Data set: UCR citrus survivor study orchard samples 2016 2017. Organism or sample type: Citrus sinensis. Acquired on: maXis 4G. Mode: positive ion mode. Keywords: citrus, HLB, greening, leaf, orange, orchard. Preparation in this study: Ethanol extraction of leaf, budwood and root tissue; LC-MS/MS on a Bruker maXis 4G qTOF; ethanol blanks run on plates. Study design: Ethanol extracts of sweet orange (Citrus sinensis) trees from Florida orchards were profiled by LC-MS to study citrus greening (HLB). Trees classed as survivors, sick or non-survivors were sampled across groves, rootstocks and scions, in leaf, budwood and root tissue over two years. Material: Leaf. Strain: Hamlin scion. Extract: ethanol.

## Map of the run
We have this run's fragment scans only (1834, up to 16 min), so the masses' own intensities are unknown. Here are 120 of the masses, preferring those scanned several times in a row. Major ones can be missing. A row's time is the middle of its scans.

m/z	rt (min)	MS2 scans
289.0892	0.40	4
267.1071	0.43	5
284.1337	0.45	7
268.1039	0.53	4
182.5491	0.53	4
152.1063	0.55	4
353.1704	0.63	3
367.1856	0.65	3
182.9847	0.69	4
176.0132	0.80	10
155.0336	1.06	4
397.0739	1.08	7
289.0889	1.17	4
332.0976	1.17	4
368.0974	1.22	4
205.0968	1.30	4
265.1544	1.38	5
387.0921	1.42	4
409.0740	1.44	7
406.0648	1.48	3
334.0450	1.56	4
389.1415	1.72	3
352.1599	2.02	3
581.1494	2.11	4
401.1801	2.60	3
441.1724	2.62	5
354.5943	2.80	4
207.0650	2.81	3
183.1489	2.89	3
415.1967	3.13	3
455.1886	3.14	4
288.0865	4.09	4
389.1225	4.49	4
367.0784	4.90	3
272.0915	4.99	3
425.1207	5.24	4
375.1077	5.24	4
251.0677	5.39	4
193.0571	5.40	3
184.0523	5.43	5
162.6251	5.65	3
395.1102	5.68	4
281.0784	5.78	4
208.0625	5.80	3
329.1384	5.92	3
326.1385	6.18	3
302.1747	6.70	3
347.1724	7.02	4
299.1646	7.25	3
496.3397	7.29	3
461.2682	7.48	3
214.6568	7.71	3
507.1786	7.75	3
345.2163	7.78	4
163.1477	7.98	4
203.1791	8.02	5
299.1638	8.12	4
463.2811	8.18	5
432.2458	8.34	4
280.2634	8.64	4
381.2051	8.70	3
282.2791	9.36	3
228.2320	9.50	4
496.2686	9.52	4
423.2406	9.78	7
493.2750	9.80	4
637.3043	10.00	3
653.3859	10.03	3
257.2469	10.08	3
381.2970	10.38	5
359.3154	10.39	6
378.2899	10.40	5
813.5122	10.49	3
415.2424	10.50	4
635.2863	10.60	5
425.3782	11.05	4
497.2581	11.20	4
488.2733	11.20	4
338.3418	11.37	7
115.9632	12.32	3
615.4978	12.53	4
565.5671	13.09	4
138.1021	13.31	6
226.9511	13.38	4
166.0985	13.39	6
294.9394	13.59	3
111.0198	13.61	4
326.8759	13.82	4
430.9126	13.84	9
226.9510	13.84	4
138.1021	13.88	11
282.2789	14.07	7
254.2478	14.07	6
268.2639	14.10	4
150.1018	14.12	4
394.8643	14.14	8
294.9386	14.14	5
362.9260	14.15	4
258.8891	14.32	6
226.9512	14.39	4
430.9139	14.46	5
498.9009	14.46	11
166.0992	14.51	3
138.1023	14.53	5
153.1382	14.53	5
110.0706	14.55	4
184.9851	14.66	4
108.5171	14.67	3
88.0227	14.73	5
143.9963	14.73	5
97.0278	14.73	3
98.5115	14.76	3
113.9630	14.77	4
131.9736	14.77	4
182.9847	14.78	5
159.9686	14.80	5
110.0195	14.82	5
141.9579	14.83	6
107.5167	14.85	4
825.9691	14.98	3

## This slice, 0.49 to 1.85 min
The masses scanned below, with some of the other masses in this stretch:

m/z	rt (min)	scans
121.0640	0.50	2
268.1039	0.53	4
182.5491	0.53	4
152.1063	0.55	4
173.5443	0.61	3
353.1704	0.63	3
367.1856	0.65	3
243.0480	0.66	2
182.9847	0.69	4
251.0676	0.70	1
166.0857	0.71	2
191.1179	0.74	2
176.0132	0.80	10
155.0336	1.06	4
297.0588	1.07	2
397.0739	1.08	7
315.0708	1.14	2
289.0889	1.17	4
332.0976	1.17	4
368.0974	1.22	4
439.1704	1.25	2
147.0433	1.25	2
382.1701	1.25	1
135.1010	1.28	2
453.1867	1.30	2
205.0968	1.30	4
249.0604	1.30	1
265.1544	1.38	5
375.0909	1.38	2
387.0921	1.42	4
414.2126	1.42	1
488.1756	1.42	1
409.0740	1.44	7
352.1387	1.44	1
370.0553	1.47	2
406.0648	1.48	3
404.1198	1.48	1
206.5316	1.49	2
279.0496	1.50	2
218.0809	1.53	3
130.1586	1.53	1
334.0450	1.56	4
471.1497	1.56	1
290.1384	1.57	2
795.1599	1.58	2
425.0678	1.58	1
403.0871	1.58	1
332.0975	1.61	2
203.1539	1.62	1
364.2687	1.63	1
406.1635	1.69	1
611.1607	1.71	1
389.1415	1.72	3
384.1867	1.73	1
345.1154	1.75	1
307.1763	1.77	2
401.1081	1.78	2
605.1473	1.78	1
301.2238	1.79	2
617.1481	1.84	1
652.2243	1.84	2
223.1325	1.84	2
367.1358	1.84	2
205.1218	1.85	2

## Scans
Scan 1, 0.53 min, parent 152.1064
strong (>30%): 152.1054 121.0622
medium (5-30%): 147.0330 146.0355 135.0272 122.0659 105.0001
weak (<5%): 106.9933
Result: Tentative composition C9H14NO+. A better scan would help confirm this.

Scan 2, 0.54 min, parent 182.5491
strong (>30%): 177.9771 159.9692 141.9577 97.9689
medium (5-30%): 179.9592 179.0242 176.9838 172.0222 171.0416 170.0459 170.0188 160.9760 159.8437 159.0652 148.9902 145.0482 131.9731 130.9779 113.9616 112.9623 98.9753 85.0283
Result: Likely inorganic or metal-containing ion. A better scan would help confirm this. Estimated probability 0.78.

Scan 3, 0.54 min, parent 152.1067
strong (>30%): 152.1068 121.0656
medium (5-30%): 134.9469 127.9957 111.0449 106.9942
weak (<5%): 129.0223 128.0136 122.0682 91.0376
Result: The ion is C9H14NO+. A better scan would help confirm this.

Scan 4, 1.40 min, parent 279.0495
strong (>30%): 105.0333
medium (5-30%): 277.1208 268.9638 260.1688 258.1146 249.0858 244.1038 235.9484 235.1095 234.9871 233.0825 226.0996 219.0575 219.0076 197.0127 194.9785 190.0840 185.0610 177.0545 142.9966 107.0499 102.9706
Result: Tentative composition C13H11O7+. Estimated probability 0.84.
Assigned peaks:
  105.0333 C7H5O+
  142.9966 C5H3O5+
  177.0545 C10H9O3+

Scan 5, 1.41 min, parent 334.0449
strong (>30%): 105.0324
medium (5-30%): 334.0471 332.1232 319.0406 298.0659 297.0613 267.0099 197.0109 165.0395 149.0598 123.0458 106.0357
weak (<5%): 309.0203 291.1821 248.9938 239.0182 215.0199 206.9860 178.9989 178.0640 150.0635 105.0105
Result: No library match. Formula: undetermined.

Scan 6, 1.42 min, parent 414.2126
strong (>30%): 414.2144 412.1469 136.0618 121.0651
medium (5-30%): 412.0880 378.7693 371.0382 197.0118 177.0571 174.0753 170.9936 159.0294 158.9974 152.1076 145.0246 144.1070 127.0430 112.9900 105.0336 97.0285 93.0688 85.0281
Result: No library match. Formula: undetermined. Low-mass fragments fit 121.0651 C8H9O+, 97.0285 C5H5O2+, 93.0688 C7H9+, 85.0281 C4H5O2+.

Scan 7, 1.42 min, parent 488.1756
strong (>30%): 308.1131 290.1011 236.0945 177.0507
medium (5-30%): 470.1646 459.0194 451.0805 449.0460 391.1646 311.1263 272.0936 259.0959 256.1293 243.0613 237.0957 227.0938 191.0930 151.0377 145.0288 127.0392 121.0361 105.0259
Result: Tentative composition C21H30NO12+.

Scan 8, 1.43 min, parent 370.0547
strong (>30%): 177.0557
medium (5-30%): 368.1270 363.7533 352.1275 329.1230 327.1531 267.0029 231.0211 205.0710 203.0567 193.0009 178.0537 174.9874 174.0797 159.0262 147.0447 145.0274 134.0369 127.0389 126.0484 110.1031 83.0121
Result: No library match. Formula: undetermined. Low-mass fragments fit 127.0389 C6H7O3+, 83.0121 C4H3O2+.

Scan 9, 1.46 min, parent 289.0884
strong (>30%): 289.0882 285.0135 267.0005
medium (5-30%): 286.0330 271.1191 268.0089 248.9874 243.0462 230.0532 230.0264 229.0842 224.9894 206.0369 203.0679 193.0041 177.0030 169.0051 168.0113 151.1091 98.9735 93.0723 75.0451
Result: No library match. Formula: undetermined. Losses from the precursor: C2H6O to 243.0462.

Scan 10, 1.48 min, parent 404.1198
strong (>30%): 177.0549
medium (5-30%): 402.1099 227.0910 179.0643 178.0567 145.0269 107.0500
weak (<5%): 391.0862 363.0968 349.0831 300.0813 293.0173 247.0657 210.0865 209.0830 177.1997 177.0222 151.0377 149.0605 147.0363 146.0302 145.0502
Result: Tentative composition C16H22NO11+. Another ion of the same compound would help confirm this. Estimated probability 0.53.
Assigned peaks:
  177.0549 C10H9O3+
  227.0910 C11H15O5+

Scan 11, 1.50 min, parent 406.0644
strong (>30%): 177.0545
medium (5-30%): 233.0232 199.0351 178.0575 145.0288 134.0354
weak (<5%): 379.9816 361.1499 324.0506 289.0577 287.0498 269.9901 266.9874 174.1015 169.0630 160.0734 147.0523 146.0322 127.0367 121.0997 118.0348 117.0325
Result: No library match. Tentative formulas, best first: C14H17ClN3O9+ 0.12.

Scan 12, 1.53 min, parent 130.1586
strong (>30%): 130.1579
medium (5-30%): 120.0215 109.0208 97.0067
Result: The ion is C8H20N+.

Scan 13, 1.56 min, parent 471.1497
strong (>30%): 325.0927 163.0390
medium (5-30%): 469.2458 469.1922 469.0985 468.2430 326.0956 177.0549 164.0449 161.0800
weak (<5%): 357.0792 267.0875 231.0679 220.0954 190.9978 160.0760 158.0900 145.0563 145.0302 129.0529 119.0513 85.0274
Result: C21H27O12+; most likely C21H26O12 as [M+H]+. No structure assigned. Estimated probability 0.82.
Candidates for C21H26O12 [M+H]+, with the chance of each:
  CC1OC(OCC2OC(Oc3ccc4ccc(=O)oc4c3)C(O)C(O)C2O)C(O)C(O)C1O (0.37)
  CC1OC(OC2C(Oc3ccc4ccc(=O)oc4c3)OC(CO)C(O)C2O)C(O)C(O)C1O (0.07)
  other (0.56)
Assigned peaks:
  85.0274 C4H5O2+
  161.0800 C7H13O4+
  163.0390 C9H7O3+
  177.0549 C10H9O3+

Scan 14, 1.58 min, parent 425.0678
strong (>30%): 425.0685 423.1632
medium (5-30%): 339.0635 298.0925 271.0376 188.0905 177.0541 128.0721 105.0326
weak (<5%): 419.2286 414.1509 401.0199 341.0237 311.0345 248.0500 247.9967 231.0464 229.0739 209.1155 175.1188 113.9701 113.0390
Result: Tentative composition C16H18NaO12+. Another ion of the same compound would help confirm this.

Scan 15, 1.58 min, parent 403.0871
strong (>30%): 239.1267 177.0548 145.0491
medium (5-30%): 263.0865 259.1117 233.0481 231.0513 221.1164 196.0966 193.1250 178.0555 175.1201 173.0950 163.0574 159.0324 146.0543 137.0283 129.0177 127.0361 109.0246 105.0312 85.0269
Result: Tentative composition C16H19O12+. A better scan would help confirm this. Estimated probability 0.82.
Assigned peaks:
  129.0177 C5H5O4+
  145.0491 C6H9O4+
  173.0950 C12H13O+
  177.0548 C10H9O3+

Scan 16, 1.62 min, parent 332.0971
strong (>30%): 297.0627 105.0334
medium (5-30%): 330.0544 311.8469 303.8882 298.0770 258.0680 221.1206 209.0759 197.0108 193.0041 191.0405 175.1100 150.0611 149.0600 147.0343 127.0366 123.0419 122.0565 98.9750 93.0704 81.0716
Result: C13H18NO9+; most likely C13H14O9 as [M+NH4]+. No structure assigned. A better scan would help confirm this. Estimated probability 0.93.
Candidates for C13H14O9 [M+NH4]+, with the chance of each:
  2-benzoyloxy-3,4,5-trihydroxyhexanedioic acid, O=C(OC(C(=O)O)C(O)C(O)C(O)C(=O)O)c1ccccc1 (0.45)
  O=C(OC(C(O)C(=O)O)C(O)C(O)C(=O)O)c1ccccc1 (in silico) (0.04)
  other (0.51)
Assigned peaks:
  93.0704 C7H9+
  105.0334 C7H5O+
  149.0600 C9H9O2+

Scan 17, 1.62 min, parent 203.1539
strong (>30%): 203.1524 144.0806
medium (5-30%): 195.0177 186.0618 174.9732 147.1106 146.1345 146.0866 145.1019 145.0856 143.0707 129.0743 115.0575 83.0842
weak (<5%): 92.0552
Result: The ion is C13H19N2+. A better scan would help confirm this. Estimated probability 0.97.
Assigned peaks:
  144.0806 C10H10N+ (C3H9N lost)
  203.1524 C13H19N2+ (precursor)

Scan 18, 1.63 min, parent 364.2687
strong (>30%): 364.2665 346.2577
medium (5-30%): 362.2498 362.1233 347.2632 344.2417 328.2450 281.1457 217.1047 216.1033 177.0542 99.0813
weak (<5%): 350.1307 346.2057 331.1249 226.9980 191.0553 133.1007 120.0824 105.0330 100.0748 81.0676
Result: C18H38NO6+; most likely C18H37NO6 as [M+H]+. No structure assigned. A better scan would help confirm this. Estimated probability 0.92.
Candidates for C18H37NO6 [M+H]+, with the chance of each:
  OCCCC(O)CCCCCCCCC(O)C1NC(CO)C(O)C1O (0.10)
  OCCCC(O)C(O)CCCCCCCCC1NC(CO)C(O)C1O (0.04)
  OCCCCC(O)CCCCCCCC(O)C1NC(CO)C(O)C1O (in silico) (0.04)
  other (0.82)
Assigned peaks:
  133.1007 C10H13+
  191.0553 C7H11O6+
  346.2577 C18H36NO5+ (H2O lost)
  364.2665 C18H38NO6+ (precursor)

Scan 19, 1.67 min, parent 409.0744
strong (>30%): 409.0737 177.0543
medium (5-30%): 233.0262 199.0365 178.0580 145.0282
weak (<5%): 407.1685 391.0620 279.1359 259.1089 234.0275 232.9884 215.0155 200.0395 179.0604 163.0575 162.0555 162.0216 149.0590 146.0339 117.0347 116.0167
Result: [M+Na]+ of C16H18O11, probably O-Feruloylgalactaric acid, COc1cc(C=CC(=O)OC(C(=O)O)C(O)C(O)C(O)C(=O)O)ccc1O. Estimated probability 0.84.
Candidates for C16H18O11 [M+Na]+, with the chance of each:
  O-Feruloylgalactaric acid, COc1cc(C=CC(=O)OC(C(=O)O)C(O)C(O)C(O)C(=O)O)ccc1O (0.84)
  other (0.16)
Assigned peaks:
  145.0282 C9H5O2+
  149.0590 C9H9O2+
  177.0543 C10H9O3+ feruloyl acylium
  199.0365 C10H8NaO3+
  215.0155 C6H8NaO7+
  233.0262 C6H10NaO8+
  409.0737 C16H18NaO11+ (precursor)

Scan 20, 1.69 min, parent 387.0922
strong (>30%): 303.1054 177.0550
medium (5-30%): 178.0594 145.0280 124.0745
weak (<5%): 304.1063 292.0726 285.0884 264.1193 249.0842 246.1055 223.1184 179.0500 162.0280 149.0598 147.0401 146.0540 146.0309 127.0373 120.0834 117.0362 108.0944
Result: Comes out with scan 19, and the two masses fit one molecule, C16H18O11, as [M+Na]+ there and [M+H]+ here. That would make the ion C16H19O11+.
Assigned peaks:
  145.0280 C9H5O2+
  177.0550 C10H9O3+
  303.1054 C13H19O8+ (C3O3 lost)

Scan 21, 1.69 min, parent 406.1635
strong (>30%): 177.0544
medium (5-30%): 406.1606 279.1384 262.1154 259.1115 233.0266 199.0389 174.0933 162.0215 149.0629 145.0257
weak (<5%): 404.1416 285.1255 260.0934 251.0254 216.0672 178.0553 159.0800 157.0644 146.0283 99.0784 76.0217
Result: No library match. Tentative formulas, best first: C16H28N3O7S+ 0.13.

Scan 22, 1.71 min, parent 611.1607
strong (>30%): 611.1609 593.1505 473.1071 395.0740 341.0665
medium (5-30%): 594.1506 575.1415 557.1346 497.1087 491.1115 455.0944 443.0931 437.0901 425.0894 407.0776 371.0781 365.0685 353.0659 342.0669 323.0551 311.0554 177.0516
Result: The ion is C27H31O16+.

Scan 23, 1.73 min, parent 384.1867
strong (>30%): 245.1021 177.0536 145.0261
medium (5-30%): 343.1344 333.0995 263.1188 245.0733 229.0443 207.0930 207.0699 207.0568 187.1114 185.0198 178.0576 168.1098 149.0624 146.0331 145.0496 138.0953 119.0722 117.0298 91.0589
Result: Tentative composition C15H30NO10+. Another ion of the same compound would help confirm this.

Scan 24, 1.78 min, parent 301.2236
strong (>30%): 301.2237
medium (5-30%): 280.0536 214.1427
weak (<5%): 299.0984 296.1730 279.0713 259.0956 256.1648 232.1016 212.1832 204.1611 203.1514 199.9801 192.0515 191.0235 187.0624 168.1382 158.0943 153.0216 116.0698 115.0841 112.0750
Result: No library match. Formula: undetermined. Losses from the precursor: C2H7N to 256.1648. Low-mass fragments fit 168.1382 C10H18NO+, 116.0698 C5H10NO2+.

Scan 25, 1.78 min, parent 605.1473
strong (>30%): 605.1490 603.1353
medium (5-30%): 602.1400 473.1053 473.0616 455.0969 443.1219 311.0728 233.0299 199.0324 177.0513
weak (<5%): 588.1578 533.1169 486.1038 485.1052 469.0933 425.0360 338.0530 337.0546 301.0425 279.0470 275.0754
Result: Tentative composition C26H30NaO15+. A better scan would help confirm this.

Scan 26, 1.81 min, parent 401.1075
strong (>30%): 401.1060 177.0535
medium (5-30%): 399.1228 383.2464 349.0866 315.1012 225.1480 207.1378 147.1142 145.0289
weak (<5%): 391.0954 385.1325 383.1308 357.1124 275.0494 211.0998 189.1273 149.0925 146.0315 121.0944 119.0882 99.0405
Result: Tentative composition C17H21O11+. Estimated probability 0.60.
Candidates for C17H20O11 [M+H]+, with the chance of each:
  COc1cc(C=CC(=O)OC(C(=O)O)C(O)C(OC)C(O)C(=O)O)ccc1O (0.18)
  other (0.82)
Assigned peaks:
  145.0289 C9H5O2+
  177.0535 C10H9O3+
  189.1273 C13H17O+
  207.1378 C13H19O2+
  401.1060 C17H21O11+ (precursor)

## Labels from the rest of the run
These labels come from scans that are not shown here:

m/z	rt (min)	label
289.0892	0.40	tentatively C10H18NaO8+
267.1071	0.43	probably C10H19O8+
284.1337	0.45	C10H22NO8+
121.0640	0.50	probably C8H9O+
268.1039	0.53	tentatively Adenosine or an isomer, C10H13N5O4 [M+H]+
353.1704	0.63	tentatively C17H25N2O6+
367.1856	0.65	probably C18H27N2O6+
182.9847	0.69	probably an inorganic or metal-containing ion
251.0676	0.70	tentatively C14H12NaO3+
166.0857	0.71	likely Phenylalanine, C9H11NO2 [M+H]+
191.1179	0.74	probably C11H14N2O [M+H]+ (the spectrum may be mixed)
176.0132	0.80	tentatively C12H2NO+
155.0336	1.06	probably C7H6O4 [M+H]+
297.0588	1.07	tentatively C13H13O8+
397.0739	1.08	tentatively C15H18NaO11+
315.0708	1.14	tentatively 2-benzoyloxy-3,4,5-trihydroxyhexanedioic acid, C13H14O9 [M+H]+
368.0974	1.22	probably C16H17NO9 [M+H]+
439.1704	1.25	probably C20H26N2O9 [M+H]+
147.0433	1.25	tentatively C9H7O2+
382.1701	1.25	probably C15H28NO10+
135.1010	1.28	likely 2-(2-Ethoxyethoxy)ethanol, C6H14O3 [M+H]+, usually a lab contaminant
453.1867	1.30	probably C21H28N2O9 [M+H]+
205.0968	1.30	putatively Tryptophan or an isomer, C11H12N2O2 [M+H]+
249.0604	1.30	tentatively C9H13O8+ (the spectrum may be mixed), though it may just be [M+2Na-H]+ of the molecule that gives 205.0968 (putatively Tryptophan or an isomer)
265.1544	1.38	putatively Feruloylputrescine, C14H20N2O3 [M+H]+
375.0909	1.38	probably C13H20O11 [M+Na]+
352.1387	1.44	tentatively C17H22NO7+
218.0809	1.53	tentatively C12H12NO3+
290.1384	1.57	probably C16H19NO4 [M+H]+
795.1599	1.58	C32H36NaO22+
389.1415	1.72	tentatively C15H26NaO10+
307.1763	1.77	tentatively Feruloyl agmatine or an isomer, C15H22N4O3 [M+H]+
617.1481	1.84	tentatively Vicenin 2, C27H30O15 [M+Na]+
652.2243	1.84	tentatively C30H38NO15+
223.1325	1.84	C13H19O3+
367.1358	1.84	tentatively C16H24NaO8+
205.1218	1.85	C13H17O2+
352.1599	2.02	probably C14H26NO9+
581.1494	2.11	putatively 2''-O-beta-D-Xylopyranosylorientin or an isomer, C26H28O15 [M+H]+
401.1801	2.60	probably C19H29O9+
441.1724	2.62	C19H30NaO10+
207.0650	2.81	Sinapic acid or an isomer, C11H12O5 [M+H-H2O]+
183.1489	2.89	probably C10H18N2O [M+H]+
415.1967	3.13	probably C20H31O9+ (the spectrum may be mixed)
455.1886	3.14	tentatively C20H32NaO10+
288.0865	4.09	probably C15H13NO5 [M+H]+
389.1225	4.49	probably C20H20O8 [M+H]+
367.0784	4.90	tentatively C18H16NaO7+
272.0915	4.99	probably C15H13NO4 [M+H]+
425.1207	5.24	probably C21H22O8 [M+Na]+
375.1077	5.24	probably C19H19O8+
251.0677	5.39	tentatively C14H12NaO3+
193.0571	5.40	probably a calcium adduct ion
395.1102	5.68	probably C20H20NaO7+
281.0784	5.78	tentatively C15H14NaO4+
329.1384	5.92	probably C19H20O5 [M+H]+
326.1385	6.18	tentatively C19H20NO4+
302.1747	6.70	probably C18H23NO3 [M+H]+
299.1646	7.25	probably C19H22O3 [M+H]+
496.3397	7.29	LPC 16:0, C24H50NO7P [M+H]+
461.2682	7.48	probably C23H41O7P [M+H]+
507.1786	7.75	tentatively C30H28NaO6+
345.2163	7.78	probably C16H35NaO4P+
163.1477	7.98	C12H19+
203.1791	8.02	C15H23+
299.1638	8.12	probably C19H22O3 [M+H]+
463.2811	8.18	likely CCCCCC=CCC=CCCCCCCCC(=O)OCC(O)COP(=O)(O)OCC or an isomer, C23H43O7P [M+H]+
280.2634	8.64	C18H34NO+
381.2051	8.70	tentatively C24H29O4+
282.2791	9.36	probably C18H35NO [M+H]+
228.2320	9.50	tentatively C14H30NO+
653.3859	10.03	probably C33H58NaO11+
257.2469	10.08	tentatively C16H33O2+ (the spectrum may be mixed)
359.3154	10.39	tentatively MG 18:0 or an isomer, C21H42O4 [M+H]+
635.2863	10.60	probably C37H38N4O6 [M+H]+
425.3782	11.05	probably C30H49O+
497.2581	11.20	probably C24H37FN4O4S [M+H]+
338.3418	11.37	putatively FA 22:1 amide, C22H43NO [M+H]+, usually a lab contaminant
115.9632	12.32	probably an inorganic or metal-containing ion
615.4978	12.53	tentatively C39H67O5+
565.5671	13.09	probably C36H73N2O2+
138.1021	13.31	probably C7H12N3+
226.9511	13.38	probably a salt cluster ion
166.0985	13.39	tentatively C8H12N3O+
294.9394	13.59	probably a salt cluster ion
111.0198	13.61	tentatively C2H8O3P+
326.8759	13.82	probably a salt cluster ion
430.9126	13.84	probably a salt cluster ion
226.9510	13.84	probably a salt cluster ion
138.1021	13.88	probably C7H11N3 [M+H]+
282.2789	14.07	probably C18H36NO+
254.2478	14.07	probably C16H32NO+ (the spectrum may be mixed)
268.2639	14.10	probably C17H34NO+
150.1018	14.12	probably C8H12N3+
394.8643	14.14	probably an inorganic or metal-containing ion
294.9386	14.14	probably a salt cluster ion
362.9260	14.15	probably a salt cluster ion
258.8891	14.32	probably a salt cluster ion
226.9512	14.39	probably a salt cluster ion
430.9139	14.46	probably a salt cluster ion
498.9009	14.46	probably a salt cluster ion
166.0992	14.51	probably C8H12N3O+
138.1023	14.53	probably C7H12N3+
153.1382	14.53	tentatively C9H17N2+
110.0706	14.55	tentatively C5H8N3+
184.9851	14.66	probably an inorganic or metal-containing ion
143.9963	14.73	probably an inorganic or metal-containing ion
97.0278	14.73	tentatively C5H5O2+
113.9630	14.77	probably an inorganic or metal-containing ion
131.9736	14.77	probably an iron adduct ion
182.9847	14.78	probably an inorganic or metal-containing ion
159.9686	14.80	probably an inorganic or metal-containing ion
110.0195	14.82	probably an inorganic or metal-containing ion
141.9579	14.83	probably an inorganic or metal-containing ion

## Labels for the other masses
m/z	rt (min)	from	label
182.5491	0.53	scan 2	probably an inorganic or metal-containing ion
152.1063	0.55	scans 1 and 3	tentatively C9H14NO+
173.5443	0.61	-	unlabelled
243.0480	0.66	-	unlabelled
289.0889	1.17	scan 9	unlabelled
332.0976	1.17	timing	probably [M+NH4]+ of the molecule that gives 315.0708 (C13H14O9)
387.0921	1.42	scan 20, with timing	probably [M+H]+ of the molecule that gives 409.0740 (likely O-Feruloylgalactaric acid)
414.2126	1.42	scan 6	unlabelled
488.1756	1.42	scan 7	tentatively C21H30NO12+
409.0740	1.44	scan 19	likely O-Feruloylgalactaric acid, C16H18O11 [M+Na]+
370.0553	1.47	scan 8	unlabelled
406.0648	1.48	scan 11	unlabelled
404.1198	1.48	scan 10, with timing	probably [M+NH4]+ of the molecule that gives 409.0740 (likely O-Feruloylgalactaric acid)
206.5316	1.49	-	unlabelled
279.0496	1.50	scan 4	tentatively C13H11O7+
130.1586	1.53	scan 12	probably C8H20N+
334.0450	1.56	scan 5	unlabelled
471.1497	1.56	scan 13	probably C21H26O12 [M+H]+
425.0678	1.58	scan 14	tentatively C16H18NaO12+
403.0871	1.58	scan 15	tentatively C16H19O12+
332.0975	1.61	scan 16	probably C13H14O9 [M+NH4]+
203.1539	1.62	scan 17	probably C13H19N2+
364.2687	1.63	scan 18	probably C18H37NO6 [M+H]+
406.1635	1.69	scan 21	unlabelled
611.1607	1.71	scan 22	probably C27H31O16+
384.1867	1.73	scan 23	tentatively C15H30NO10+
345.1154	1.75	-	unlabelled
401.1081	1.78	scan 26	tentatively C17H21O11+
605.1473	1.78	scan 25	tentatively C26H30NaO15+
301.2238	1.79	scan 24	unlabelled
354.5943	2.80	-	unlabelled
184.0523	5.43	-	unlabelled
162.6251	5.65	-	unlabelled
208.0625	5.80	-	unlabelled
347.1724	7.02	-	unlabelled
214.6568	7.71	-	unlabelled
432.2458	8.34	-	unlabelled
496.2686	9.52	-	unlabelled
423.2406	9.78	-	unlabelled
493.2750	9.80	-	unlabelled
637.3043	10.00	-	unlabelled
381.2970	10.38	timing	probably [M+Na]+ of the molecule that gives 359.3154 (tentatively MG 18:0 or an isomer)
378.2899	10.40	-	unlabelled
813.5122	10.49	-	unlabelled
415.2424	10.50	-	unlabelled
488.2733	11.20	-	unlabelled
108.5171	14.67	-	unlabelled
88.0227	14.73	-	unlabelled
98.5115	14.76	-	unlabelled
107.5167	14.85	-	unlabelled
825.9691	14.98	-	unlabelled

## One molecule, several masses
- At 1.14 min, 2 masses probably come from one molecule, tentatively 2-benzoyloxy-3,4,5-trihydroxyhexanedioic acid (C13H14O9): 315.0708 [M+H]+ and 332.0976 [M+NH4]+.
- At 1.44 min, 3 masses probably come from one molecule, likely O-Feruloylgalactaric acid (C16H18O11): 409.0740 [M+Na]+, 387.0921 [M+H]+ and 404.1198 [M+NH4]+.
- At 10.39 min, 2 masses probably come from one molecule, tentatively MG 18:0 or an isomer (C21H42O4): 359.3154 [M+H]+ and 381.2970 [M+Na]+.